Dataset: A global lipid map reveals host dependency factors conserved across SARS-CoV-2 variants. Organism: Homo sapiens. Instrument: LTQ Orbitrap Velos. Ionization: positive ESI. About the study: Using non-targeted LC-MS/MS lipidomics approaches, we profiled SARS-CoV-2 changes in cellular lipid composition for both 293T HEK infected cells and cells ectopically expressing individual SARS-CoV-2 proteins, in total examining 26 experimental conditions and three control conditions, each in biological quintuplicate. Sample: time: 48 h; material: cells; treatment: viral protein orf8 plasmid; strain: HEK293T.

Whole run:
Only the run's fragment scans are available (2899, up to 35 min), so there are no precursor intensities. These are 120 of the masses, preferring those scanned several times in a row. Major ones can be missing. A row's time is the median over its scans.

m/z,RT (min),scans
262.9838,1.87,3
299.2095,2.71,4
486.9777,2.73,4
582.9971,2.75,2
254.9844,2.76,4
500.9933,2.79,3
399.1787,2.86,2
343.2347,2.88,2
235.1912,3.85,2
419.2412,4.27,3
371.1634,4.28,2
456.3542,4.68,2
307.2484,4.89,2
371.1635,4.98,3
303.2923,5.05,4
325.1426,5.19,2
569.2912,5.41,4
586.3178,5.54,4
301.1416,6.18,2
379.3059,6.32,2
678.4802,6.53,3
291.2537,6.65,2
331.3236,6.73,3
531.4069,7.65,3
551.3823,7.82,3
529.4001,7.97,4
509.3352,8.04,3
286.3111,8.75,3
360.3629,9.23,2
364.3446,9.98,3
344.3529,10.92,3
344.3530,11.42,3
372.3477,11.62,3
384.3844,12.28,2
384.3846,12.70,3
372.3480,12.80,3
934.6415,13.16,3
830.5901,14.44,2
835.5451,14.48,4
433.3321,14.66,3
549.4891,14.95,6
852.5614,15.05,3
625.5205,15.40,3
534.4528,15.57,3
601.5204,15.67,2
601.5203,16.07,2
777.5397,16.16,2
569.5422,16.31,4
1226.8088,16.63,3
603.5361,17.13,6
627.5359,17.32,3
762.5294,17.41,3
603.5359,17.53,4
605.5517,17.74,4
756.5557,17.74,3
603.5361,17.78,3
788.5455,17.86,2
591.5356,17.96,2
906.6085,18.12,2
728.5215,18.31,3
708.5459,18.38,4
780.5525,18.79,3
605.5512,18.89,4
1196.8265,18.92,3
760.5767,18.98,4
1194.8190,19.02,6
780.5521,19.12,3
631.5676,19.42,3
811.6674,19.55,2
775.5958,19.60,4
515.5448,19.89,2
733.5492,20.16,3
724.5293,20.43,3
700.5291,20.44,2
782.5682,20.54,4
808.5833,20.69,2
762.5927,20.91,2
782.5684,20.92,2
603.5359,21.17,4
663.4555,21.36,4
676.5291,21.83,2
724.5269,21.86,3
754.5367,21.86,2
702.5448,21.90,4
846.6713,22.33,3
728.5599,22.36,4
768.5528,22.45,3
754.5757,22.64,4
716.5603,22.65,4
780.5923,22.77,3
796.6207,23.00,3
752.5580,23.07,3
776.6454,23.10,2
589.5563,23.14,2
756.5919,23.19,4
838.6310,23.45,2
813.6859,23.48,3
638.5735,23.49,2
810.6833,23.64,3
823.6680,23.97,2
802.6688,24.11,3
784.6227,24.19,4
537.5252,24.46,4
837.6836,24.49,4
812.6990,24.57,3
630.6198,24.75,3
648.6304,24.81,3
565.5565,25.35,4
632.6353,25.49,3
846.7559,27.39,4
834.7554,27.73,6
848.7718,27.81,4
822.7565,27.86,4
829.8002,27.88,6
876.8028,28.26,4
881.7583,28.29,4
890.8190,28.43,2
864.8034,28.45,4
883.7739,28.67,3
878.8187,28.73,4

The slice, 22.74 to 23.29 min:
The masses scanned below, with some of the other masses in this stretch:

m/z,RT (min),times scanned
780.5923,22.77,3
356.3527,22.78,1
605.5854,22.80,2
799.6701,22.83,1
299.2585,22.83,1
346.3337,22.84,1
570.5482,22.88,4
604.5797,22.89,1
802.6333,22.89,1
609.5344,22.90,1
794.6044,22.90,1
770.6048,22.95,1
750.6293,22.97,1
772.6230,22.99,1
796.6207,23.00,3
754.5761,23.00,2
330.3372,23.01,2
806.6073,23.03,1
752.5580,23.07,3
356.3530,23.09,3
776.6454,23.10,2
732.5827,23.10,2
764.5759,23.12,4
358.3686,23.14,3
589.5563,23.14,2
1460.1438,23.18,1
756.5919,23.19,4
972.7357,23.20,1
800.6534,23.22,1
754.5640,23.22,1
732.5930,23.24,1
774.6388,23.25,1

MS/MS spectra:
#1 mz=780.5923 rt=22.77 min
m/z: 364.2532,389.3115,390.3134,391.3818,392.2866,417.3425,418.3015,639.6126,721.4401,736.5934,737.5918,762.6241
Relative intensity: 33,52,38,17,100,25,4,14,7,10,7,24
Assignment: Composition C45H83NO7P+; not identified further.

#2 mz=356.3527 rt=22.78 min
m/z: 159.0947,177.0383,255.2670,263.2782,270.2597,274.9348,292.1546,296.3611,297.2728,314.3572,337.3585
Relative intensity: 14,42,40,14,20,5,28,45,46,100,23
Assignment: Tentative composition C22H46NO2+.

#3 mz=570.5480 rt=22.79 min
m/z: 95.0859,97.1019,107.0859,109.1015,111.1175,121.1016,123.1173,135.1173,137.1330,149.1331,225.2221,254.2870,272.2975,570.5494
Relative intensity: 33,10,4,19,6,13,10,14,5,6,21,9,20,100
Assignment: Small ions: 149.1331 C11H17+, 137.1330 C10H17+, 135.1173 C10H15+, 123.1173 C9H15+, 121.1016 C9H13+, 111.1175 C8H15+, 109.1015 C8H13+, 107.0859 C8H11+, 97.1019 C7H13+, 95.0859 C7H11+.

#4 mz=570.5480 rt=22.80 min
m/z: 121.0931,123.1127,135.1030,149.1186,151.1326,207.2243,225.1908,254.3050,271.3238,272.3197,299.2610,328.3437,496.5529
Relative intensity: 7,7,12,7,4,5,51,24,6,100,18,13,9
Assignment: Tentative composition C35H72NO4+. A better scan would help confirm this. Much of the strong signal is not assigned to this ion.

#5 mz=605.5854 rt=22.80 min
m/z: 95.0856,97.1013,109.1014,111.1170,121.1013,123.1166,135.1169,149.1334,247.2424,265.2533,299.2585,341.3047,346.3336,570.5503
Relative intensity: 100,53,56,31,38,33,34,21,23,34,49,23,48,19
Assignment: Likely inorganic or metal-containing ion. A better scan would help confirm this.

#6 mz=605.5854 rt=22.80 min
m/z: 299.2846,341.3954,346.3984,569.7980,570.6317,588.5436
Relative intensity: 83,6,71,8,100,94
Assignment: Likely inorganic or metal-containing ion. A better scan would help confirm this.

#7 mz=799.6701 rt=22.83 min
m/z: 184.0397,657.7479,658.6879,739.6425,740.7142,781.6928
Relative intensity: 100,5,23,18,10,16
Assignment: Ion C46H92N2O6P+, likely [M+H]+ of C46H91N2O6P; structure open.
Peak formulas, by exact mass:
m/z 658.6879 C45H88NO+
m/z 184.0397 C11H6NO2+

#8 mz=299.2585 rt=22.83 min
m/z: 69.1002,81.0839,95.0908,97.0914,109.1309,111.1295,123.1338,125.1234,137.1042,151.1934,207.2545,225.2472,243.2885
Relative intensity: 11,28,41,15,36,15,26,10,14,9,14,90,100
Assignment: Tentative composition C18H35O3+. A better scan would help confirm this. Much of the strong signal is not assigned to this ion.

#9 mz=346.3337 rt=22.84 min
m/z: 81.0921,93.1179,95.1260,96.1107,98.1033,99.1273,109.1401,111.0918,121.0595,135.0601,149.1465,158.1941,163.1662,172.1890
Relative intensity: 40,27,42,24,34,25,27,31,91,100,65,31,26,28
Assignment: Small ions: 111.0918 C6H11N2+.

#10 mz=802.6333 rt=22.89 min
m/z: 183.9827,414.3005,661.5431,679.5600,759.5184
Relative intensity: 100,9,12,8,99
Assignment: Tentative composition C45H89NO8P+. Much of the strong signal is not assigned to this ion.

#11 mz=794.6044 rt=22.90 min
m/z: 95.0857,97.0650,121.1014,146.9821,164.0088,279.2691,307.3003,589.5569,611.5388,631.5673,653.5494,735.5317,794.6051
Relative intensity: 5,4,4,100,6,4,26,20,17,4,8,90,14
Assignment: Tentatively the lipid PC O-36:2 (C44H86NO7P, [M+Na]+).
Peak formulas, by exact mass:
m/z 794.6051 C44H86NNaO7P+ precursor
m/z 735.5317 C41H77NaO7P+ (C3H9N lost)
m/z 631.5673 C41H75O4+
m/z 611.5388 C39H72NaO3+
m/z 589.5569 C39H73O3+
m/z 307.3003 C21H39O+
m/z 279.2691 C19H35O+
m/z 164.0088 C2H8NNaO4P+
m/z 146.9821 C2H5NaO4P+
m/z 121.1014 C9H13+
m/z 97.0650 C6H9O+
m/z 95.0857 C7H11+

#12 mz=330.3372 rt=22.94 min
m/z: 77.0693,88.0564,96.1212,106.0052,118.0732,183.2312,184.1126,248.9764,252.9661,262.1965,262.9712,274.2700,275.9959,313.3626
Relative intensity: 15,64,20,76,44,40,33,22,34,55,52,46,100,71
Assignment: Tentative composition C20H44NO2+. Much of the strong signal is not assigned to this ion.

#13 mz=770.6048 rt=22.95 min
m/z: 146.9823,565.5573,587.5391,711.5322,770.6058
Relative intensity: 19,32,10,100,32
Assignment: Ion C42H86NNaO7P+, likely [M+Na]+ of C42H86NO7P; structure open. Likely class: Glycerophospholipids.
Peak formulas, by exact mass:
m/z 770.6058 C42H86NNaO7P+ precursor
m/z 711.5322 C39H77NaO7P+ (C3H9N lost)
m/z 587.5391 C37H72NaO3+
m/z 565.5573 C37H73O3+
m/z 146.9823 C2H5NaO4P+

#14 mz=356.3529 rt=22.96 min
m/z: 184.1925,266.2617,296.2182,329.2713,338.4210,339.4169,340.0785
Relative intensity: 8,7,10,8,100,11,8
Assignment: Composition C22H46NO2+; not identified further. Much of the strong signal is not assigned to this ion.

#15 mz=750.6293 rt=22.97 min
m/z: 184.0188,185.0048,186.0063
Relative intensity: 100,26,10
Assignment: Tentative composition C42H87NO7P+. What was isolated is the M+2 isotope of that ion.

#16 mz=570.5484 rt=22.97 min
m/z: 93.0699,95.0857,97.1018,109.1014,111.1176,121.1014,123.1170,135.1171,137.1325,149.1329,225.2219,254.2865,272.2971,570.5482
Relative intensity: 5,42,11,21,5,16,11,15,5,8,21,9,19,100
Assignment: Small ions: 149.1329 C11H17+, 137.1325 C10H17+, 135.1171 C10H15+, 123.1170 C9H15+, 121.1014 C9H13+, 109.1014 C8H13+, 97.1018 C7H13+, 95.0857 C7H11+, 93.0699 C7H9+. Formula candidates: C35H72NO4+, score 0.23.

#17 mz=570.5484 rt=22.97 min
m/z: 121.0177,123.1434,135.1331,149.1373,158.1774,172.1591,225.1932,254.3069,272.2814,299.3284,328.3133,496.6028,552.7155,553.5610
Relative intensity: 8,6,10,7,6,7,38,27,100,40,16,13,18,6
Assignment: Tentative composition C35H72NO4+. A better scan would help confirm this. Much of the strong signal is not assigned to this ion.

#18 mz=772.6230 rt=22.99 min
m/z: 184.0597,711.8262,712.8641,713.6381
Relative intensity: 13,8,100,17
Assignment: Tentative composition C44H87NO7P+. Much of the strong signal is not assigned to this ion.

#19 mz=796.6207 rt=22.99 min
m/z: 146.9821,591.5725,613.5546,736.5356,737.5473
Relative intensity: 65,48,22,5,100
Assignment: Tentative composition C44H88NNaO7P+. Likely class: Glycerophospholipids.
Peak formulas, by exact mass:
m/z 737.5473 C41H79NaO7P+ (C3H9N lost)
m/z 613.5546 C39H74NaO3+
m/z 591.5725 C39H75O3+
m/z 146.9821 C2H5NaO4P+

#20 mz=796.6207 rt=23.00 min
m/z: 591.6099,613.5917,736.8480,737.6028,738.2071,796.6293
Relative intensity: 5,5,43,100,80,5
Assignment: Tentative composition C44H88NNaO7P+. A better scan would help confirm this. Much of the strong signal is not assigned to this ion.

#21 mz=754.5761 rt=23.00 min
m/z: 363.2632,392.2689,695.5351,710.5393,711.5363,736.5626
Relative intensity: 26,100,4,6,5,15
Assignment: Tentatively the lipid PE 38:2 (C43H82NO8P, [M+H-H2O]+). A better scan would help confirm this.

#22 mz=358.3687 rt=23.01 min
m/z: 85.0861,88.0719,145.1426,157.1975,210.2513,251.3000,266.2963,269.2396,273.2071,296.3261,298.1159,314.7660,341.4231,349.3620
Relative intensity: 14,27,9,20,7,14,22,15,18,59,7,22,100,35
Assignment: Composition C22H48NO2+; not identified further. Much of the strong signal is not assigned to this ion.

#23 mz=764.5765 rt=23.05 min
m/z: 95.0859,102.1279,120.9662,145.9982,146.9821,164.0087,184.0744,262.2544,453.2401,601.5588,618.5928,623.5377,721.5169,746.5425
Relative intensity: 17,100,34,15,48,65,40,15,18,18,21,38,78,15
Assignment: Small ions: 102.1279 C6H16N+, 95.0859 C7H11+.

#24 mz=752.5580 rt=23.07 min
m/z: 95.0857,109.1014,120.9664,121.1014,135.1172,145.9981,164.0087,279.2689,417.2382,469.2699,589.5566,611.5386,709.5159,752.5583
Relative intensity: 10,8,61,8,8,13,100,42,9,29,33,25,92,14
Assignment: Ion C41H80NNaO7P+, likely [M+Na]+ of C41H80NO7P; structure open. Likely class: Glycerophospholipids. A better scan would help confirm this.
Peak formulas, by exact mass:
m/z 752.5583 C41H80NNaO7P+ precursor
m/z 709.5159 C39H75NaO7P+ (C2H5N lost)
m/z 611.5386 C39H72NaO3+
m/z 589.5566 C39H73O3+
m/z 469.2699 C23H43NaO6P+
m/z 417.2382 C19H39NaO6P+
m/z 279.2689 C19H35O+
m/z 164.0087 C2H8NNaO4P+
m/z 145.9981 C2H6NNaO3P+
m/z 135.1172 C10H15+
m/z 121.1014 C9H13+
m/z 109.1014 C8H13+
m/z 95.0857 C7H11+

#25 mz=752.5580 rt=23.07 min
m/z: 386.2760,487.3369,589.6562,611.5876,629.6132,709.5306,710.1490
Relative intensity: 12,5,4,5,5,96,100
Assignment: Tentative composition C41H80NNaO7P+. A better scan would help confirm this. Much of the strong signal is not assigned to this ion.

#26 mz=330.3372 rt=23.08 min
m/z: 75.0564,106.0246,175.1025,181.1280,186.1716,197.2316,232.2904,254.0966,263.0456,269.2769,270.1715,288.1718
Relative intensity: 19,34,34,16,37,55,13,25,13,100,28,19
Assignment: Tentative composition C20H44NO2+. Much of the strong signal is not assigned to this ion.

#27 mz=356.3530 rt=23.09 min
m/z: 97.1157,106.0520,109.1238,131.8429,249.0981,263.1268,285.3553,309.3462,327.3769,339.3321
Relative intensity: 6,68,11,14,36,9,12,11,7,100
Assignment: Composition C22H46NO2+; not identified further. Much of the strong signal is not assigned to this ion.

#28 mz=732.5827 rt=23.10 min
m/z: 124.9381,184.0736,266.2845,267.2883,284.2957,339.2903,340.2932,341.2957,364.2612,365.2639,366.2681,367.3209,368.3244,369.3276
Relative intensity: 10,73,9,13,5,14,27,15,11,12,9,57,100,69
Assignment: Tentative composition C41H81NO7P+. What was isolated is the M+2 isotope of that ion.

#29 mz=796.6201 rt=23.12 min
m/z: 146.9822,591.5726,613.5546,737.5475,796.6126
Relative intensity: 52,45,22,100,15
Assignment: Tentative composition C44H88NNaO7P+. Likely class: Glycerophospholipids.
Peak formulas, by exact mass:
m/z 796.6126 C44H88NNaO7P+ precursor
m/z 737.5475 C41H79NaO7P+ (C3H9N lost)
m/z 613.5546 C39H74NaO3+
m/z 591.5726 C39H75O3+
m/z 146.9822 C2H5NaO4P+

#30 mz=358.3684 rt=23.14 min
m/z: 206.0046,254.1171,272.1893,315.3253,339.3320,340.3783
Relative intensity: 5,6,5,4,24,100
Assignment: Tentative composition C22H48NO2+.

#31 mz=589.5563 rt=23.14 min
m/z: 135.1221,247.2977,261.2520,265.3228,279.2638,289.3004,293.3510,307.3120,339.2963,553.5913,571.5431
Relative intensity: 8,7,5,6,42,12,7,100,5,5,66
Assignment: Tentative composition C39H73O3+. A better scan would help confirm this. Much of the strong signal is not assigned to this ion.

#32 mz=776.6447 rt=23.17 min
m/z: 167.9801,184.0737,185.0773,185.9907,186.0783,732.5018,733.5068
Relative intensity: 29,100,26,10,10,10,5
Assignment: Tentatively the lipid PC O-36:1 (C44H88NO7P, [M+H]+). What was isolated is the M+2 isotope of that ion.

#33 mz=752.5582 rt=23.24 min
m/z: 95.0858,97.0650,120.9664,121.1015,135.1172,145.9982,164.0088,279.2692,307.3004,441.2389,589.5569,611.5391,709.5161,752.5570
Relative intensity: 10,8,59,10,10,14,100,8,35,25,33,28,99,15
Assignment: Ion C41H80NNaO7P+, likely [M+Na]+ of C41H80NO7P; structure open. Likely class: Glycerophospholipids. A better scan would help confirm this.
Peak formulas, by exact mass:
m/z 752.5570 C41H80NNaO7P+ precursor
m/z 709.5161 C39H75NaO7P+ (C2H5N lost)
m/z 611.5391 C39H72NaO3+
m/z 589.5569 C39H73O3+
m/z 441.2389 C21H39NaO6P+
m/z 307.3004 C21H39O+
m/z 279.2692 C19H35O+
m/z 164.0088 C2H8NNaO4P+
m/z 145.9982 C2H6NNaO3P+
m/z 135.1172 C10H15+
m/z 121.1015 C9H13+
m/z 97.0650 C6H9O+
m/z 95.0858 C7H11+

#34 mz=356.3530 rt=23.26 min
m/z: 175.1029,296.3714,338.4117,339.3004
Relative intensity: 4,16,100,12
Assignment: Composition C22H46NO2+; not identified further. Much of the strong signal is not assigned to this ion.

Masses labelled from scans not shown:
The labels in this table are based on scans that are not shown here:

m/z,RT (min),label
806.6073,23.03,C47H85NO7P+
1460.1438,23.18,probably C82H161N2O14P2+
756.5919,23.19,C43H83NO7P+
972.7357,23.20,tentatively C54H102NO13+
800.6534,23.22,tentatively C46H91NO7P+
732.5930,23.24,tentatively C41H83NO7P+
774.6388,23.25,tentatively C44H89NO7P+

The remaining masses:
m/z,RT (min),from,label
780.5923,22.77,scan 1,probably C45H83NO7P+
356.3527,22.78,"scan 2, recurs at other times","tentatively C22H46NO2+ (perhaps background, or a peak's tail)"
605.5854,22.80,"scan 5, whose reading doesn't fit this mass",unassigned
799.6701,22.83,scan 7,probably C46H91N2O6P [M+H]+
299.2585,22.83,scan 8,tentatively C18H35O3+ (the spectrum may be mixed)
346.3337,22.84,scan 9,unassigned
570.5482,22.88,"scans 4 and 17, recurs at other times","tentatively C35H72NO4+ (the spectrum may be mixed) (perhaps background, or a peak's tail)"
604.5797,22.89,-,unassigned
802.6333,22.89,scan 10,tentatively C45H89NO8P+ (the spectrum may be mixed)
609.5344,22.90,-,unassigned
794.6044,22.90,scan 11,"tentatively PC O-36:2, C44H86NO7P [M+Na]+"
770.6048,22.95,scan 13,probably C42H86NO7P [M+Na]+
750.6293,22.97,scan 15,perhaps an isotope peak of C42H87NO7P+
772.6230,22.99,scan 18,tentatively C44H87NO7P+ (the spectrum may be mixed)
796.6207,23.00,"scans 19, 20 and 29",tentatively C44H88NNaO7P+
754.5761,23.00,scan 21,"tentatively PE 38:2, C43H82NO8P [M+H-H2O]+"
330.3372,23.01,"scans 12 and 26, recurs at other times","tentatively C20H44NO2+ (the spectrum may be mixed) (perhaps background, or a peak's tail)"
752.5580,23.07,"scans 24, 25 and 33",probably C41H80NO7P [M+Na]+
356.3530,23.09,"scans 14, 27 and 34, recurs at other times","probably C22H46NO2+ (the spectrum may be mixed) (perhaps background, or a peak's tail)"
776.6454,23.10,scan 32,perhaps an isotope peak of C44H89NO7P+
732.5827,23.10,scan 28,perhaps an isotope peak of C41H81NO7P+
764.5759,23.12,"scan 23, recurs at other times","unassigned (perhaps background, or a peak's tail)"
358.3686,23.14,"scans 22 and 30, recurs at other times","probably C22H48NO2+ (the spectrum may be mixed) (perhaps background, or a peak's tail)"
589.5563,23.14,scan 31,tentatively C39H73O3+ (the spectrum may be mixed)
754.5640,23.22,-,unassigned